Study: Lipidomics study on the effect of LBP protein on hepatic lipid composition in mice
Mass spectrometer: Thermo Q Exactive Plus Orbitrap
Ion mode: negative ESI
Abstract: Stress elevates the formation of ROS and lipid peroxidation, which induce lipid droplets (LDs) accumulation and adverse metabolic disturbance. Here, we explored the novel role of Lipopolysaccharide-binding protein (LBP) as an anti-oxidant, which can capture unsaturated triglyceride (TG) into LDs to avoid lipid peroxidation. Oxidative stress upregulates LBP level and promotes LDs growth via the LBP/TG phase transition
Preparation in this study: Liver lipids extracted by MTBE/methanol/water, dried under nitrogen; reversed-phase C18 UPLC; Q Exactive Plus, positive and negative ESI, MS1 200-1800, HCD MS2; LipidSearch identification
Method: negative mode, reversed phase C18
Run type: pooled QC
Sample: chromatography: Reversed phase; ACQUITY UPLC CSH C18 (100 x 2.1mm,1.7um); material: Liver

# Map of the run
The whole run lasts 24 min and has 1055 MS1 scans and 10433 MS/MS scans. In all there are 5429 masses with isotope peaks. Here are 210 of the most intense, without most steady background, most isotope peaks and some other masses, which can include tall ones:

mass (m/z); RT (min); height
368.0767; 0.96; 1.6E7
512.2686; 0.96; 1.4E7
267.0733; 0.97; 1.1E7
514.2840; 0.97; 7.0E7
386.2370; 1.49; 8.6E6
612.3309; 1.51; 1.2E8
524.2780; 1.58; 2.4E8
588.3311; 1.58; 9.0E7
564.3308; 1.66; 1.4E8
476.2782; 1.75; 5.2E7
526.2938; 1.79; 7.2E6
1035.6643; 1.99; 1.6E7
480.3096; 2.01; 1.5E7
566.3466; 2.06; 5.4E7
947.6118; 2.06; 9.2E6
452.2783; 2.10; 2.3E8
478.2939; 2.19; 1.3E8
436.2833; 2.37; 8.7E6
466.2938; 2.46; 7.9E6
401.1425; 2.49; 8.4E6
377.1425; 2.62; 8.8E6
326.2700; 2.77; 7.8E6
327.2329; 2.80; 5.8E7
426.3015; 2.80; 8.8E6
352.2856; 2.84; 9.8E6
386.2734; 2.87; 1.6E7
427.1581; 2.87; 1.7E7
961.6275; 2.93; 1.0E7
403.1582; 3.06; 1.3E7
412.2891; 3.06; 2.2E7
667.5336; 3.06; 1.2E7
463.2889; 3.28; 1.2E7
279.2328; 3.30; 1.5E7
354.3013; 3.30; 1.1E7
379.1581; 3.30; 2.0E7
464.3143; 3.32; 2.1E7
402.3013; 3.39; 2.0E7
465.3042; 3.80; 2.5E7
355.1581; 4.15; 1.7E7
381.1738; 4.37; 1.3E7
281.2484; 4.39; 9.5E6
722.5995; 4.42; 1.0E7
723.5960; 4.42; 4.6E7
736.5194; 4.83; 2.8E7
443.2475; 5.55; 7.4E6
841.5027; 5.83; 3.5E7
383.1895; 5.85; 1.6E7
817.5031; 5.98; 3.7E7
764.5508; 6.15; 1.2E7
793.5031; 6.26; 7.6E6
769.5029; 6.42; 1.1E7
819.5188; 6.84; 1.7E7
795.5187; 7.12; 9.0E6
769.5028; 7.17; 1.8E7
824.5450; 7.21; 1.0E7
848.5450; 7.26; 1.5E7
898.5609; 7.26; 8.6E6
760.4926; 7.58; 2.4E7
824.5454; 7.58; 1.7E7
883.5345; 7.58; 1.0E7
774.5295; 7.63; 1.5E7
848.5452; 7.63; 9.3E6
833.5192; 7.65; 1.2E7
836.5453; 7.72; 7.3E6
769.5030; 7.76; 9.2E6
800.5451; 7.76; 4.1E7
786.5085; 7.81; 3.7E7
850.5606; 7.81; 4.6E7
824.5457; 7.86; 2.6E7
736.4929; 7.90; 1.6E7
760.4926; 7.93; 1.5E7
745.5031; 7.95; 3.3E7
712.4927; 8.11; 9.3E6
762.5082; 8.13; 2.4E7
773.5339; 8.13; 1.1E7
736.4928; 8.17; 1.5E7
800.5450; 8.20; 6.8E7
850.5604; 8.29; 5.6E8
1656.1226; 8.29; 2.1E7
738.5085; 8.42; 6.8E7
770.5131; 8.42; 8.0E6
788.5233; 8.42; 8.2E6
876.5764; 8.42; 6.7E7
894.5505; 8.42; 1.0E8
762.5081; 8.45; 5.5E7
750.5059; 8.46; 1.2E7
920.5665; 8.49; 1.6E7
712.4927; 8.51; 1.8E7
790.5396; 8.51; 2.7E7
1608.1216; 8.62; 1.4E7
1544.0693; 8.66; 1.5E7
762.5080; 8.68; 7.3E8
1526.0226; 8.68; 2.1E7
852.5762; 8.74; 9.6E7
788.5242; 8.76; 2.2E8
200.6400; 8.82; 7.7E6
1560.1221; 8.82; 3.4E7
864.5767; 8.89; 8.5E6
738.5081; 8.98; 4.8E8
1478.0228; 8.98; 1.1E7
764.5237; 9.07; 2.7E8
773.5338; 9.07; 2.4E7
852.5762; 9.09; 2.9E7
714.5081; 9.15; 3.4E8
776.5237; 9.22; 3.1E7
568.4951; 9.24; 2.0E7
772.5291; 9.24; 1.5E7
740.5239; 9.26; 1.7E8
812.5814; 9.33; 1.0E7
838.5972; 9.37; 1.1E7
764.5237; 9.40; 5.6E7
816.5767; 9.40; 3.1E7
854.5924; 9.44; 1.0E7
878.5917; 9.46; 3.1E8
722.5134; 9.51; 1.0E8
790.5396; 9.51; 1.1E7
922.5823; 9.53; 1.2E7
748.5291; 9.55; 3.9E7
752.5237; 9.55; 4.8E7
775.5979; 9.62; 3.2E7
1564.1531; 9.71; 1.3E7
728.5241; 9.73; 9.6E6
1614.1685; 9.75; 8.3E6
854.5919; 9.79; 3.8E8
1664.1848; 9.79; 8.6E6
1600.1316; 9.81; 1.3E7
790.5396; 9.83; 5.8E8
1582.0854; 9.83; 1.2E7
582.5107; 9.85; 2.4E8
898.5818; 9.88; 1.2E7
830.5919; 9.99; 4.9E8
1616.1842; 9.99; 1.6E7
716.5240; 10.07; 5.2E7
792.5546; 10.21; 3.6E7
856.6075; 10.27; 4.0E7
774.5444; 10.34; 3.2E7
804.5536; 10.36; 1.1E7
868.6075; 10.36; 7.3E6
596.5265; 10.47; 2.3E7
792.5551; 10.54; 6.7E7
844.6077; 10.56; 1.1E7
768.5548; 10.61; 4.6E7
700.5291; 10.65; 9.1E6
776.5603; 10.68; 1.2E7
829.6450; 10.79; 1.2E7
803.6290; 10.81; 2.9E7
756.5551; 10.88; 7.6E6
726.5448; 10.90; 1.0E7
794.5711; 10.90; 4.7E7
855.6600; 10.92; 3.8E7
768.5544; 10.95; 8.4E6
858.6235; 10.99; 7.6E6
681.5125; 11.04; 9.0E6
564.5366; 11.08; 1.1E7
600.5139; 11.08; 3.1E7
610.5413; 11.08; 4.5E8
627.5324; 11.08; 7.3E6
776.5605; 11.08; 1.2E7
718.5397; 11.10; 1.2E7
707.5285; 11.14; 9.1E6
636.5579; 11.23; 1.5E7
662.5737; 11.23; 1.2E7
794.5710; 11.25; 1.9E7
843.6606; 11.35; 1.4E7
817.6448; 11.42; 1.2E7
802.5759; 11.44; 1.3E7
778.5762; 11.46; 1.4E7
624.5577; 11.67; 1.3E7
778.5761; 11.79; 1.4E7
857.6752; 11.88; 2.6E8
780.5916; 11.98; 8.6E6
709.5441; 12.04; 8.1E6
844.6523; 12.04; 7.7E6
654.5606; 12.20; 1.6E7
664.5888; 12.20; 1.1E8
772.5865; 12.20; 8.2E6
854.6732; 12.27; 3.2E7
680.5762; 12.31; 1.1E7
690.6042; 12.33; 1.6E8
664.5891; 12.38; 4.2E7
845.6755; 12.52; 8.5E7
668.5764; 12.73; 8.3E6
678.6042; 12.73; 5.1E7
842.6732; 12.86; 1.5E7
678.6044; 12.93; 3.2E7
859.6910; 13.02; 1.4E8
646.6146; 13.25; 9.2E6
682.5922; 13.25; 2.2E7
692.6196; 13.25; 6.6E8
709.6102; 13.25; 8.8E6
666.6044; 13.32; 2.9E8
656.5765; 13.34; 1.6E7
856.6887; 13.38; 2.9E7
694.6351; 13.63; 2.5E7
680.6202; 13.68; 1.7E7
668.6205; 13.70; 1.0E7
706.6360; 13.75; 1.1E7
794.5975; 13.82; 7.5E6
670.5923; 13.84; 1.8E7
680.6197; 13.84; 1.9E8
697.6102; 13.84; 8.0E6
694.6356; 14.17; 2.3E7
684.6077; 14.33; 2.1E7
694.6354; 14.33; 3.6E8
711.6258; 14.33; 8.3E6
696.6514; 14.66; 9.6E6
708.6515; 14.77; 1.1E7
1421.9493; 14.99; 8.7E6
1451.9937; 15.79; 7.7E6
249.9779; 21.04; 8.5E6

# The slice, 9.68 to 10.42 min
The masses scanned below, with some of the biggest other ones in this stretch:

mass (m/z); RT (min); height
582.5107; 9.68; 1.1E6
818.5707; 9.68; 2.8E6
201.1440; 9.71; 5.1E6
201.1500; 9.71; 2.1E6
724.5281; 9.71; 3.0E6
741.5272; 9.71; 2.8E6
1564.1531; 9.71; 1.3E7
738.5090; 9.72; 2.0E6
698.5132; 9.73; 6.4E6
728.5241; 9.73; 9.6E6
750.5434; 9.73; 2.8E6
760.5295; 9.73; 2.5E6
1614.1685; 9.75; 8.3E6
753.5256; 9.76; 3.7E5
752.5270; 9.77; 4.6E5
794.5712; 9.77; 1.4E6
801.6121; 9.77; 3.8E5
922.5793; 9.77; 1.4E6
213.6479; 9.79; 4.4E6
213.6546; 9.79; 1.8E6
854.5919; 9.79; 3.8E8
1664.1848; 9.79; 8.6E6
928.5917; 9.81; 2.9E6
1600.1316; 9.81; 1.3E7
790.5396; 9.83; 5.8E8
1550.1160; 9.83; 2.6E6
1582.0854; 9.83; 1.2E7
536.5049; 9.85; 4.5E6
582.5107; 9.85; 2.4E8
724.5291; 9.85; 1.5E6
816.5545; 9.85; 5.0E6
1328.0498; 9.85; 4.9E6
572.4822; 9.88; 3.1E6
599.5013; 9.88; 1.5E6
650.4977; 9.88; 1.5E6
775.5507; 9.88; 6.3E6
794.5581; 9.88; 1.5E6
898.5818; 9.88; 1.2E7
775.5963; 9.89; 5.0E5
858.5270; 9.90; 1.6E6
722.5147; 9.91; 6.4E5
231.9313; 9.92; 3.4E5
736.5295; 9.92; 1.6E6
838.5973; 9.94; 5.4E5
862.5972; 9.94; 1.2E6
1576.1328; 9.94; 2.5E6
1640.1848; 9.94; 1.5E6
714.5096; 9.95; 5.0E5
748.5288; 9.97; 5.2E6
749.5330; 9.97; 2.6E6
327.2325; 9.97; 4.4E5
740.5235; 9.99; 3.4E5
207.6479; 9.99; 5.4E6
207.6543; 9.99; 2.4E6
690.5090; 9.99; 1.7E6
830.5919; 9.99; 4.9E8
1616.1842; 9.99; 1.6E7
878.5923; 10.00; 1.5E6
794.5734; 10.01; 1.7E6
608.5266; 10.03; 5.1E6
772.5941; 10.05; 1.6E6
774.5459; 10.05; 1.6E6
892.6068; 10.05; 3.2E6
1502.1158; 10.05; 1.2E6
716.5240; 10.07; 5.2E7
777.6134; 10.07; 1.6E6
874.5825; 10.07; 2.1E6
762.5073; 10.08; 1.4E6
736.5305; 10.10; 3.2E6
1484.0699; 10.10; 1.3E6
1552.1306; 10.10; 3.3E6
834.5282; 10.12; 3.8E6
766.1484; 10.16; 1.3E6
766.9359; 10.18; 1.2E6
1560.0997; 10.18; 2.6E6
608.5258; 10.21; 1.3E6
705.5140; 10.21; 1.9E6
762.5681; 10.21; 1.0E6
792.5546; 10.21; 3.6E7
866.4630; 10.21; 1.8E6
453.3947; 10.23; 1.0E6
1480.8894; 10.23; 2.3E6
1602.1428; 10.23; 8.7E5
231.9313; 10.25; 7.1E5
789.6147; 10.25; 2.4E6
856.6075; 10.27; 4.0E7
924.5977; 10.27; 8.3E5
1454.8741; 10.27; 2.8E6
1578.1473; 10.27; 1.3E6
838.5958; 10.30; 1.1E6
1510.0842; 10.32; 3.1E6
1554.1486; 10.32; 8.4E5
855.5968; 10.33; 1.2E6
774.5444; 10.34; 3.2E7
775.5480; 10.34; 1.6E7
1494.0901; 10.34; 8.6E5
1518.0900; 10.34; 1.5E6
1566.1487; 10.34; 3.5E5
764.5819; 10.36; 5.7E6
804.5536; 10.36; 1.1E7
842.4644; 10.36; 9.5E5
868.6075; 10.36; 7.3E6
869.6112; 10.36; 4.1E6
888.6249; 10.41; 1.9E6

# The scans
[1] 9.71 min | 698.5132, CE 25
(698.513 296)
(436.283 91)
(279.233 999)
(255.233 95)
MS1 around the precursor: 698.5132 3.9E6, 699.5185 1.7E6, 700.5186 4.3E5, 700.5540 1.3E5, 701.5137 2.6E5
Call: Ion C39H73NO7P-, likely [M-H]- of C39H74NO7P; structure open. (p = 1.00) Class: Glycerophospholipids.

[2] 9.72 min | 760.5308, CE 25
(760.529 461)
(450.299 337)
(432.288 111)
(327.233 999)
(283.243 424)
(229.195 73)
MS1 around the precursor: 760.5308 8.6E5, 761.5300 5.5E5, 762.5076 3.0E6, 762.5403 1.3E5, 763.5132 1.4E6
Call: Ion C44H75NO7P-, likely [M-H]- of C44H76NO7P; structure open. (p = 0.98) Class: Glycerophospholipids.

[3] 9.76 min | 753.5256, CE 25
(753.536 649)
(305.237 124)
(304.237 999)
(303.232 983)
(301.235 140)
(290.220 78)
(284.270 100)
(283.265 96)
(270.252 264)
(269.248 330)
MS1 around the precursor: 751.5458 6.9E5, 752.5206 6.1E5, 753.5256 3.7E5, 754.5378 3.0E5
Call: Tentative composition C42H75NO8P-. What was isolated is the M+1 isotope of that ion.

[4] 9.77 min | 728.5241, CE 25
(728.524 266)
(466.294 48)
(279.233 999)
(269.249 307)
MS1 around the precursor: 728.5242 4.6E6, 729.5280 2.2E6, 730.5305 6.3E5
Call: [M-H]- of PE 17:0_18:2, C40H76NO8P (rule-based lipid annotation).

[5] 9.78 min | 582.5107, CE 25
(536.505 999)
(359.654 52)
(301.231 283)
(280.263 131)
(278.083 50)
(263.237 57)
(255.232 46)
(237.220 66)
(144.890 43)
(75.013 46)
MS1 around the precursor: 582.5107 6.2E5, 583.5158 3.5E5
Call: Neutral losses: CH2O2 to 536.505. The ion is C35H68NO5-. (p = 0.98) Class: Sphingolipids. A better scan would help confirm this.

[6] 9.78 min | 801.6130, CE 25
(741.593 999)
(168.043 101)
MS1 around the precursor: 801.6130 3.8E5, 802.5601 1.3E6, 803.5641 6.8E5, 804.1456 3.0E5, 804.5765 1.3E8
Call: SM 38:2;O2, C43H85N2O6P, [M+HCOO]-; sphingomyelin by its class-specific fragments. Sum composition; the individual chains are not resolved.

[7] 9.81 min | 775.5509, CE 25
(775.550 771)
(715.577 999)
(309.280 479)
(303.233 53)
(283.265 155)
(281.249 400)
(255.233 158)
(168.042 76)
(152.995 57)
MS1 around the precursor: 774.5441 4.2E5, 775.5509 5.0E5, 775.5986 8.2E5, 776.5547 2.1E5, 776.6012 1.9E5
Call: Tentative composition C45H77NO7P-. What was isolated is the M+1 isotope of that ion. (p = 0.71) The spectrum may be mixed.

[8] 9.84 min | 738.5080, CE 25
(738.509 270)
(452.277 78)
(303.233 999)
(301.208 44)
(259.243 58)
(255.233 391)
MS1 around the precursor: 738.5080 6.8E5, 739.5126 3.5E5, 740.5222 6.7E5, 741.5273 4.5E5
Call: Level 3: PE 16:0_20:4 | C41H74NO8P | [M-H]-. Chain lengths come from the fragments; sn-positions and double-bond positions are open.

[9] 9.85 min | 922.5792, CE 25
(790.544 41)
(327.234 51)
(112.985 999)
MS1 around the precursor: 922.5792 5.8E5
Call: The ion is C48H86NNaO12P-. This ion alone may not settle the call. (p = 0.97)

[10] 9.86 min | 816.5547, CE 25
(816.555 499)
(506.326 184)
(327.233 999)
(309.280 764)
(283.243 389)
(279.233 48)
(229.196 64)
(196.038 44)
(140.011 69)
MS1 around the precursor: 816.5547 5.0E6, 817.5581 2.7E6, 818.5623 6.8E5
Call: Level 3: PE 20:1_22:6 | C47H80NO8P | [M-H]-. Chain lengths come from the fragments; sn-positions and double-bond positions are open.

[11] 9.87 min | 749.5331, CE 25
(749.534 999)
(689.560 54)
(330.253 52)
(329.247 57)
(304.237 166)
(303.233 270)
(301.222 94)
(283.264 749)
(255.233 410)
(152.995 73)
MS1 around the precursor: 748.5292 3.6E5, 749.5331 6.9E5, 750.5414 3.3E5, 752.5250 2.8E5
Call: Likely the lipid PE O-38:6 (C43H76NO7P, [M-H]-). What was isolated is the M+1 isotope of that ion. (p = 0.89)

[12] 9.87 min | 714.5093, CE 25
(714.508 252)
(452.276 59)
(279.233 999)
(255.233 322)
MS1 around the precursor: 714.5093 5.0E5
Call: phosphatidylethanolamine; PE 16:0_18:2; C39H74NO8P; [M-H]-.

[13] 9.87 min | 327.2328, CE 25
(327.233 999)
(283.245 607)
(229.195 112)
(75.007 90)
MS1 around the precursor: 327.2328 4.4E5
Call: Tentative composition C22H31O2-. Possibly formed in the source.

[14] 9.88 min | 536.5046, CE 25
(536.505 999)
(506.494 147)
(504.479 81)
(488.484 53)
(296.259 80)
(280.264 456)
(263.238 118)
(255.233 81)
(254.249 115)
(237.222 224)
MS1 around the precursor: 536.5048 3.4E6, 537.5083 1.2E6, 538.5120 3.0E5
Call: Elutes with scan 5, and together they fit one molecule, C34H67NO3, as [M+HCOO]- there and [M-H]- here. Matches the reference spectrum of Cer 34:1;O2: C34H67NO3, ion [M-H]-. Sum composition; the individual chains are not resolved. Class: ceramide.

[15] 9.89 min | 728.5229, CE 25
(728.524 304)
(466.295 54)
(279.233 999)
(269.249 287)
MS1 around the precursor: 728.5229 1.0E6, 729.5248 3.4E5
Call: phosphatidylethanolamine; PE 17:0_18:2; C40H76NO8P; [M-H]-.

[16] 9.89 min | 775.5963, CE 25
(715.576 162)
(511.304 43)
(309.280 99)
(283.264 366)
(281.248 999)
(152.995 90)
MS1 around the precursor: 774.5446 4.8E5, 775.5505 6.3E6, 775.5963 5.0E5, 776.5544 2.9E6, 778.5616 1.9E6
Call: Likely the lipid SM 36:1;O2 (C41H83N2O6P, [M+HCOO]-). (p = 0.81) The spectrum may be mixed.

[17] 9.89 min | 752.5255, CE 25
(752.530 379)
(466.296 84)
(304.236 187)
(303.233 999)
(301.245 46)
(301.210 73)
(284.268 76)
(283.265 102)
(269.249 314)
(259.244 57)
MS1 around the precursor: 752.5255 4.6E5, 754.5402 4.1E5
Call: Ion C42H75NO8P-, likely [M-H]- of C42H76NO8P; structure open. (p = 0.96) Class: Glycerophospholipids.

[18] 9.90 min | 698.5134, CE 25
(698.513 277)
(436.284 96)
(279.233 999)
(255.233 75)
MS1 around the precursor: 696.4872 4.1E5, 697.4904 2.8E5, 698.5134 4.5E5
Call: Ion C39H73NO7P-, likely [M-H]- of C39H74NO7P; structure open. (p = 0.97)

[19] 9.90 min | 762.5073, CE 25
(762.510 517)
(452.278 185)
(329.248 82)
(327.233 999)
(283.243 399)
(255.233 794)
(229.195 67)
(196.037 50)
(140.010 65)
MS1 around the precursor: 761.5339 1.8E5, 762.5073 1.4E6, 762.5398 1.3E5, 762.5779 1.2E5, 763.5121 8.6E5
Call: The fragments point to phosphatidylethanolamine: PE 16:0_22:6, C43H74NO8P, [M-H]-.

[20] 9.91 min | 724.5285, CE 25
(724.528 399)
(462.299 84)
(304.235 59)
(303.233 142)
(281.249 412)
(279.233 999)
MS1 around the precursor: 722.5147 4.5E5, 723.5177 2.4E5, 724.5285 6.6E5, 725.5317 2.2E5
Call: Ion C41H75NO7P-, likely [M-H]- of C41H76NO7P; structure open. (p = 0.95)

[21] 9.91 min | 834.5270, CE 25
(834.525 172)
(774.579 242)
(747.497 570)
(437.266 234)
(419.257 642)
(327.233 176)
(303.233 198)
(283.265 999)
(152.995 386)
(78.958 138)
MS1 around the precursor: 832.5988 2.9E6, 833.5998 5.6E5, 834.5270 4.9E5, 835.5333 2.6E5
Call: [M-H]- of PS 18:0_22:6, C46H78NO10P (rule-based lipid annotation).

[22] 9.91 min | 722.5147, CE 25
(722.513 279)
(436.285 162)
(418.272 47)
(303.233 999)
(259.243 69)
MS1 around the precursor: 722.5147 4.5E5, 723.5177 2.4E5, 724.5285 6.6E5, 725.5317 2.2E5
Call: Ion C41H73NO7P-, likely [M-H]- of C41H74NO7P; structure open. (p = 1.00)

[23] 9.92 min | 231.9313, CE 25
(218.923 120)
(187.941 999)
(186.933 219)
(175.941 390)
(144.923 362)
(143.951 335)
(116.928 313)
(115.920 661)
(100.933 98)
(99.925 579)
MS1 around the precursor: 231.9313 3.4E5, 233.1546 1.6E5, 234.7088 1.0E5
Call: Likely inorganic or metal-containing ion. (p = 0.80)

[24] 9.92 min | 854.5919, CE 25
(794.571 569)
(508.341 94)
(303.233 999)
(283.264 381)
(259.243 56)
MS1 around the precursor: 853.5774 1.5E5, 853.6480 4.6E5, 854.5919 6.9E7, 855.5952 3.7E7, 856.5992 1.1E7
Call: The fragments point to phosphatidylcholine: PC 18:0_20:4, C46H84NO8P, [M+HCOO]-.

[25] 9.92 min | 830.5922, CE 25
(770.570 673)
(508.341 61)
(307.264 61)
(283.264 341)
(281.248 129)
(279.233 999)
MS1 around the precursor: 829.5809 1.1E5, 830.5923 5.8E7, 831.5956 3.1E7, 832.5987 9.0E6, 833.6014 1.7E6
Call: phosphatidylcholine; PC 36:2; C44H84NO8P; [M+HCOO]-.

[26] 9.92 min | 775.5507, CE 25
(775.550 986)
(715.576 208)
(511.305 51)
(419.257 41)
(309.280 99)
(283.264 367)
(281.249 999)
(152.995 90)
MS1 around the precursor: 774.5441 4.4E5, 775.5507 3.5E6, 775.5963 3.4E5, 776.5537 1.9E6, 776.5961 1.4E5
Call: Fragments are those of a phosphatidylglycerol (or its isomer BMP). Mass fits PG 18:0_18:1, C42H81O10P, as [M-H]-.

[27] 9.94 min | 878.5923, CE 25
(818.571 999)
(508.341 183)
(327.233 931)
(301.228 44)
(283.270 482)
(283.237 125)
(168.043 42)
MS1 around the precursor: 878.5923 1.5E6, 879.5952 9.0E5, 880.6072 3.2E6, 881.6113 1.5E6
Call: Ion C49H85NO10P-, likely [M+HCOO]- of C48H84NO8P; structure open. (p = 0.97) Class: Glycerophospholipids.

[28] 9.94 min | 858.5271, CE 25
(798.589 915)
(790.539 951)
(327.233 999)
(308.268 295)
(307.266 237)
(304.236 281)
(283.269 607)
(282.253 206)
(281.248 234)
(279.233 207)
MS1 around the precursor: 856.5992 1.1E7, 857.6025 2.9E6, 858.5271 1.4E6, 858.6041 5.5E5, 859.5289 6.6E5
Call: The ion is C46H78NNaO10P-. This ion alone may not settle the call.

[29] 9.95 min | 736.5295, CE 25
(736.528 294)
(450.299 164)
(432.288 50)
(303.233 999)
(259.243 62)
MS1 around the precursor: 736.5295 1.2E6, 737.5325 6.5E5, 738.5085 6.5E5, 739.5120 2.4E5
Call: Tentative composition C42H75NO7P-.

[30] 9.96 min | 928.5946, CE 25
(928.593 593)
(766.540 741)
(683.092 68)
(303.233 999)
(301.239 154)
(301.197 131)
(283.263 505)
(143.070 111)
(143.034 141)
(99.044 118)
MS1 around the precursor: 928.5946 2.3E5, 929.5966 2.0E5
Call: Neutral losses: C6H10O5 to 766.540. Tentatively CCCCCC=CCC=CCC=CCC=CCCCC(=O)OC(COC(=O)CCCCCCCCCCCCCCCCC)COP(=O)(O)OCCNCC1(O)OCC(O)C(O)C1O or a related isomer (C49H88NO13P, [M-H]-). (p = 0.54) Class: Glycerophospholipids.

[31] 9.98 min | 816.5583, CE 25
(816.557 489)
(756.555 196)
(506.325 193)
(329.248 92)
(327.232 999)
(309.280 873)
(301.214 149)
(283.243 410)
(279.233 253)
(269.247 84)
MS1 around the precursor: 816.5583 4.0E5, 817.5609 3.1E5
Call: Lipid: PE 20:1_22:6 (C47H80NO8P, [M-H]-). Chain lengths come from the fragments; sn-positions and double-bond positions are open.

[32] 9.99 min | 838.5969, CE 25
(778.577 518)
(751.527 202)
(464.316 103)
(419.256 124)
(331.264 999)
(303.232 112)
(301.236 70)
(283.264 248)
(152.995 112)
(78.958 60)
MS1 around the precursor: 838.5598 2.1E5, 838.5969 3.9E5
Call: The ion is C47H85NO9P-. (p = 0.94) Class: Glycerophospholipids.

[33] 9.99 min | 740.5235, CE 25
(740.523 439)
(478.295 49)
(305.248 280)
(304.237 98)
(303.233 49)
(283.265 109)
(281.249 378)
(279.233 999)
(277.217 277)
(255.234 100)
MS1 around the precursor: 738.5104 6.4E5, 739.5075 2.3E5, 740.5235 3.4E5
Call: Lipid: PE 18:1_18:2 (C41H76NO8P, [M-H]-).

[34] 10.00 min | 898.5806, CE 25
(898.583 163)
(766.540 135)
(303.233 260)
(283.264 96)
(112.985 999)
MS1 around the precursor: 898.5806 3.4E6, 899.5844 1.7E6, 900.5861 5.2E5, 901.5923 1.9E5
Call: The ion is C48H85NO12P-. A better scan would help confirm this. Much of the strong signal is not assigned to this ion.

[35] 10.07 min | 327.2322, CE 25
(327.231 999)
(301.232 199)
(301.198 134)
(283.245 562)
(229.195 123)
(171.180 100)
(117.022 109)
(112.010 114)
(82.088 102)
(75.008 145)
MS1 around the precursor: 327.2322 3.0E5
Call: The ion is C22H31O2-. A better scan would help confirm this.

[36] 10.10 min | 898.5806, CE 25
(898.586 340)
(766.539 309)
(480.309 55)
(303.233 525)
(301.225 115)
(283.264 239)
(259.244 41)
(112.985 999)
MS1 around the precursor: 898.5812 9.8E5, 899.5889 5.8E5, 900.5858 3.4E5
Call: The ion is C48H85NO12P-. A better scan would help confirm this. (p = 0.92)

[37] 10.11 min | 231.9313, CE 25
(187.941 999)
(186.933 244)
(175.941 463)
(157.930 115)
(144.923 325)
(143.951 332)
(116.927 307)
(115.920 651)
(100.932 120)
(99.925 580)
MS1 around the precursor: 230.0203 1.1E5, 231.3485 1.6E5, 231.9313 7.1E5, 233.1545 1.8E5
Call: Likely inorganic or metal-containing ion. (p = 0.80)

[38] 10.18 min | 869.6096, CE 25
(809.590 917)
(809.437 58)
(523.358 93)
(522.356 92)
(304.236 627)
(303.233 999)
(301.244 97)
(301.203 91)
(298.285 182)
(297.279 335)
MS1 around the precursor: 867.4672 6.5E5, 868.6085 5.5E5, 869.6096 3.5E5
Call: Tentative composition C48H87NO10P-. What was isolated is the M+1 isotope of that ion.

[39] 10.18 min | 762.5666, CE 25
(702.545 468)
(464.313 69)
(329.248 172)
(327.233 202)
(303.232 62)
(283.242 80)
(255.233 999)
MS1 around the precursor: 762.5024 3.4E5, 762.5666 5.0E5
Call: Neutral losses: C2H4O2 to 702.545. Ion C41H81NO9P-, likely [M+HCOO]- of C40H80NO7P; structure open. (p = 0.88) Class: Glycerophospholipids.

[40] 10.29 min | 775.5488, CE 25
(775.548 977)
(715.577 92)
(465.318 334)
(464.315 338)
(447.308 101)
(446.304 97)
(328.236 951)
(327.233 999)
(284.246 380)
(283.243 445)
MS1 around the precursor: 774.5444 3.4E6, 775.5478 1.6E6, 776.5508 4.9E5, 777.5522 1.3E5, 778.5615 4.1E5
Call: Ion C42H80O10P-, likely [M-H]- of C42H81O10P; structure open. A better scan would help confirm this. (p = 0.93)

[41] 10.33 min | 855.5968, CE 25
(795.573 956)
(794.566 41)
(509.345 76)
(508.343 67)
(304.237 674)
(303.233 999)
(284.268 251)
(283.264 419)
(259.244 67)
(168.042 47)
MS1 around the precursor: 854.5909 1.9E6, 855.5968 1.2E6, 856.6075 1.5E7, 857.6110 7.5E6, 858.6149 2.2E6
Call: Neutral losses: C2H4O2 to 795.573. The ion is C47H85NO10P-. What was isolated is the M+1 isotope of that ion.

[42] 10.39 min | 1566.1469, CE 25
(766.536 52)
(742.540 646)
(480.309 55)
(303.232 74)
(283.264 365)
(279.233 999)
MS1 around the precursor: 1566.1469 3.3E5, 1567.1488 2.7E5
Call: Likely the lipid PC 36:3 (C44H82NO8P, [2M-H]-). This ion alone may not settle the call. (p = 0.76)

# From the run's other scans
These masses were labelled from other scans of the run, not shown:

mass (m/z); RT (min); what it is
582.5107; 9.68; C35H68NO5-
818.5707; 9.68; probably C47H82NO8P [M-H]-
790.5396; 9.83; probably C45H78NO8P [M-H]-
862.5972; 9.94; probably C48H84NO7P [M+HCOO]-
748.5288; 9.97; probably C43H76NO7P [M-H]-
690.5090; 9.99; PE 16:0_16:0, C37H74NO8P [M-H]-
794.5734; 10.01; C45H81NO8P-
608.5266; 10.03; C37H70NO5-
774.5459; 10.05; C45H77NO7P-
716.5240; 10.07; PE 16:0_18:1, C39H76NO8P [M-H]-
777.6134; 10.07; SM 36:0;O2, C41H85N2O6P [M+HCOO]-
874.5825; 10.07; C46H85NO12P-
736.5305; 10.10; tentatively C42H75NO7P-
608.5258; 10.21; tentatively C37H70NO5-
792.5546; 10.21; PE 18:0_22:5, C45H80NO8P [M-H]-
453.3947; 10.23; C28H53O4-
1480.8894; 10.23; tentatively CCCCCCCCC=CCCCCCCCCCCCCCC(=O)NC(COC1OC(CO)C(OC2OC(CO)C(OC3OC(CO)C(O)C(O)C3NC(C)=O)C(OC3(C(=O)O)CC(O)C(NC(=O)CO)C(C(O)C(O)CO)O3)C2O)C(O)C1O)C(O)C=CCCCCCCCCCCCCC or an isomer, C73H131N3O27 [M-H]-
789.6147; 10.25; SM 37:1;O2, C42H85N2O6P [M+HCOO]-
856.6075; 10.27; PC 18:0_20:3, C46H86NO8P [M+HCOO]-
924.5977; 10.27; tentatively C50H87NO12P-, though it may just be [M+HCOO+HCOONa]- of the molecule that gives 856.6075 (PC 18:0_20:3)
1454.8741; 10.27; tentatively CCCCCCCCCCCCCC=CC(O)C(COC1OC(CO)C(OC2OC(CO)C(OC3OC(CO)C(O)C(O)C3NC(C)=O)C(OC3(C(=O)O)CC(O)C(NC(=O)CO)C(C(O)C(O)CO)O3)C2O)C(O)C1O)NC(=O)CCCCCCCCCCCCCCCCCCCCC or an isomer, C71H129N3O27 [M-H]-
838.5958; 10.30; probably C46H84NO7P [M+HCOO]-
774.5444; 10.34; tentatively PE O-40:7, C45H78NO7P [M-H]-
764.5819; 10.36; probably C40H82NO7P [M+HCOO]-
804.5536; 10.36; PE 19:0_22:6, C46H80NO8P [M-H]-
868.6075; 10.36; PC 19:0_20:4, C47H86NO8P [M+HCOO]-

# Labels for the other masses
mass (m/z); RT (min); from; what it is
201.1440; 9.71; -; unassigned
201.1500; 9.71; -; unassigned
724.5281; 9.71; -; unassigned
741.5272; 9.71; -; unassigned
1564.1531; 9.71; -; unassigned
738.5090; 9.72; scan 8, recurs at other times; PE 16:0_20:4, C41H74NO8P [M-H]- (perhaps background, or a peak's tail)
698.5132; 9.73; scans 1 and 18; probably C39H74NO7P [M-H]-
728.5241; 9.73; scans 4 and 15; PE 17:0_18:2, C40H76NO8P [M-H]-
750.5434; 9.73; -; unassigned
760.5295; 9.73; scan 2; probably C44H76NO7P [M-H]-
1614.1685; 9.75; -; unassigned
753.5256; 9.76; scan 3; perhaps an isotope peak of C42H75NO8P-
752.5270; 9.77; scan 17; probably C42H76NO8P [M-H]-
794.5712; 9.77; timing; probably an in-source fragment of the molecule that gives 854.5919 (PC 18:0_20:4)
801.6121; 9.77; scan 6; SM 38:2;O2, C43H85N2O6P [M+HCOO]-
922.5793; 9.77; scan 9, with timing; probably [M+HCOO+HCOONa]- of the molecule that gives 854.5919 (PC 18:0_20:4)
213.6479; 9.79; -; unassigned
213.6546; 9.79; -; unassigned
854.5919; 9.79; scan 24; PC 18:0_20:4, C46H84NO8P [M+HCOO]-
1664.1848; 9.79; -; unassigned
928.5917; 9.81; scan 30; tentatively CCCCCC=CCC=CCC=CCC=CCCCC(=O)OC(COC(=O)CCCCCCCCCCCCCCCCC)COP(=O)(O)OCCNCC1(O)OCC(O)C(O)C1O or an isomer, C49H88NO13P [M-H]-
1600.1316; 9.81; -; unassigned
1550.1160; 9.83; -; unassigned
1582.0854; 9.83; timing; probably [2M-H]- of the molecule that gives 790.5396 (C45H78NO8P)
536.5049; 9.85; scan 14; putatively Cer 34:1;O2, C34H67NO3 [M-H]-
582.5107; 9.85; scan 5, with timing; probably [M+HCOO]- of the molecule that gives 536.5049 (putatively Cer 34:1;O2)
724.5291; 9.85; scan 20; probably C41H76NO7P [M-H]-
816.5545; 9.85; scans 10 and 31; PE 20:1_22:6, C47H80NO8P [M-H]-
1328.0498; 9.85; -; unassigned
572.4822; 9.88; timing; probably [M+Cl]- of the molecule that gives 536.5049 (putatively Cer 34:1;O2)
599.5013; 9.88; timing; probably [M+NO3]- of the molecule that gives 536.5049 (putatively Cer 34:1;O2)
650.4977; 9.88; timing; probably [M+CF3COO]- of the molecule that gives 536.5049 (putatively Cer 34:1;O2)
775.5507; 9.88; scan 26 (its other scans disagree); PG 18:0_18:1 or its isomer BMP, C42H81O10P [M-H]-
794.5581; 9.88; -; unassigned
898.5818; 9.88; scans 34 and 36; probably C48H85NO12P- (the spectrum may be mixed)
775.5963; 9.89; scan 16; likely SM 36:1;O2, C41H83N2O6P [M+HCOO]- (the spectrum may be mixed)
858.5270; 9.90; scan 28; probably C46H78NNaO10P-
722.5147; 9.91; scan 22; probably C41H74NO7P [M-H]-
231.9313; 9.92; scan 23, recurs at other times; probably an inorganic or metal-containing ion (perhaps background, or a peak's tail)
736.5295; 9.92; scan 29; tentatively C42H75NO7P-
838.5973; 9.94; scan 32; C47H85NO9P-
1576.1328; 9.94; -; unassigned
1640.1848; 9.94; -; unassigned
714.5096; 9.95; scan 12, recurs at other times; PE 16:0_18:2, C39H74NO8P [M-H]- (perhaps background, or a peak's tail)
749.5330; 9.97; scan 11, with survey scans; probably an isotope peak of 748.5288
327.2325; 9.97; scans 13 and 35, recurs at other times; tentatively C22H31O2- (perhaps background, or a peak's tail)
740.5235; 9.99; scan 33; PE 18:1_18:2, C41H76NO8P [M-H]-
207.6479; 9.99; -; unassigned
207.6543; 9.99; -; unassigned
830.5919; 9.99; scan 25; PC 36:2, C44H84NO8P [M+HCOO]-
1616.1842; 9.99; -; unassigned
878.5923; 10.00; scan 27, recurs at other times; probably C48H84NO8P [M+HCOO]- (perhaps background, or a peak's tail)
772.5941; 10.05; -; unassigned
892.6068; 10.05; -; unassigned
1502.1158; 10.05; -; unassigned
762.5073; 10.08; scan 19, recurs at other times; PE 16:0_22:6, C43H74NO8P [M-H]- (perhaps background, or a peak's tail)
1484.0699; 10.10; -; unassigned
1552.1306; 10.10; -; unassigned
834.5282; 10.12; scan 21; PS 18:0_22:6, C46H78NO10P [M-H]-
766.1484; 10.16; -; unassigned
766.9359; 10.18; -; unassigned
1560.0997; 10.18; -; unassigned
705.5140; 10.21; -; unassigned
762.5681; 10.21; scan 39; probably C40H80NO7P [M+HCOO]-
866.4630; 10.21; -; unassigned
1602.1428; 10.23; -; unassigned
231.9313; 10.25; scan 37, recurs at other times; probably an inorganic or metal-containing ion (perhaps background, or a peak's tail)
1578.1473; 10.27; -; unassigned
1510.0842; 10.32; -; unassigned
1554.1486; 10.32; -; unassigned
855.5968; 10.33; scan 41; perhaps an isotope peak of C47H85NO10P-
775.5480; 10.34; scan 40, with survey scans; probably an isotope peak of 774.5444, and not the ion that its scan alone suggests
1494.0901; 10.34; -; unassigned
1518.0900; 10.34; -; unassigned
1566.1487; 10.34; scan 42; likely PC 36:3, C44H82NO8P [2M-H]-
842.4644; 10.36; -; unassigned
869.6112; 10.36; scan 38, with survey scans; probably an isotope peak of 868.6075
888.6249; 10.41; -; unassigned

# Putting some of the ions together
- At 9.79 min, 3 masses probably come from one molecule, PC 18:0_20:4 (C46H84NO8P): 854.5919 [M+HCOO]-, 922.5793 [M+HCOO+HCOONa]- and 794.5712 fragment.
- At 9.83 min, 2 masses probably come from one molecule, C45H78NO8P: 790.5396 [M-H]- and 1582.0854 [2M-H]-.
- At 9.85 min, 5 masses probably come from one molecule, putatively Cer 34:1;O2 (C34H67NO3): 536.5049 [M-H]-, 582.5107 [M+HCOO]-, 572.4822 [M+Cl]-, 599.5013 [M+NO3]- and 650.4977 [M+CF3COO]-.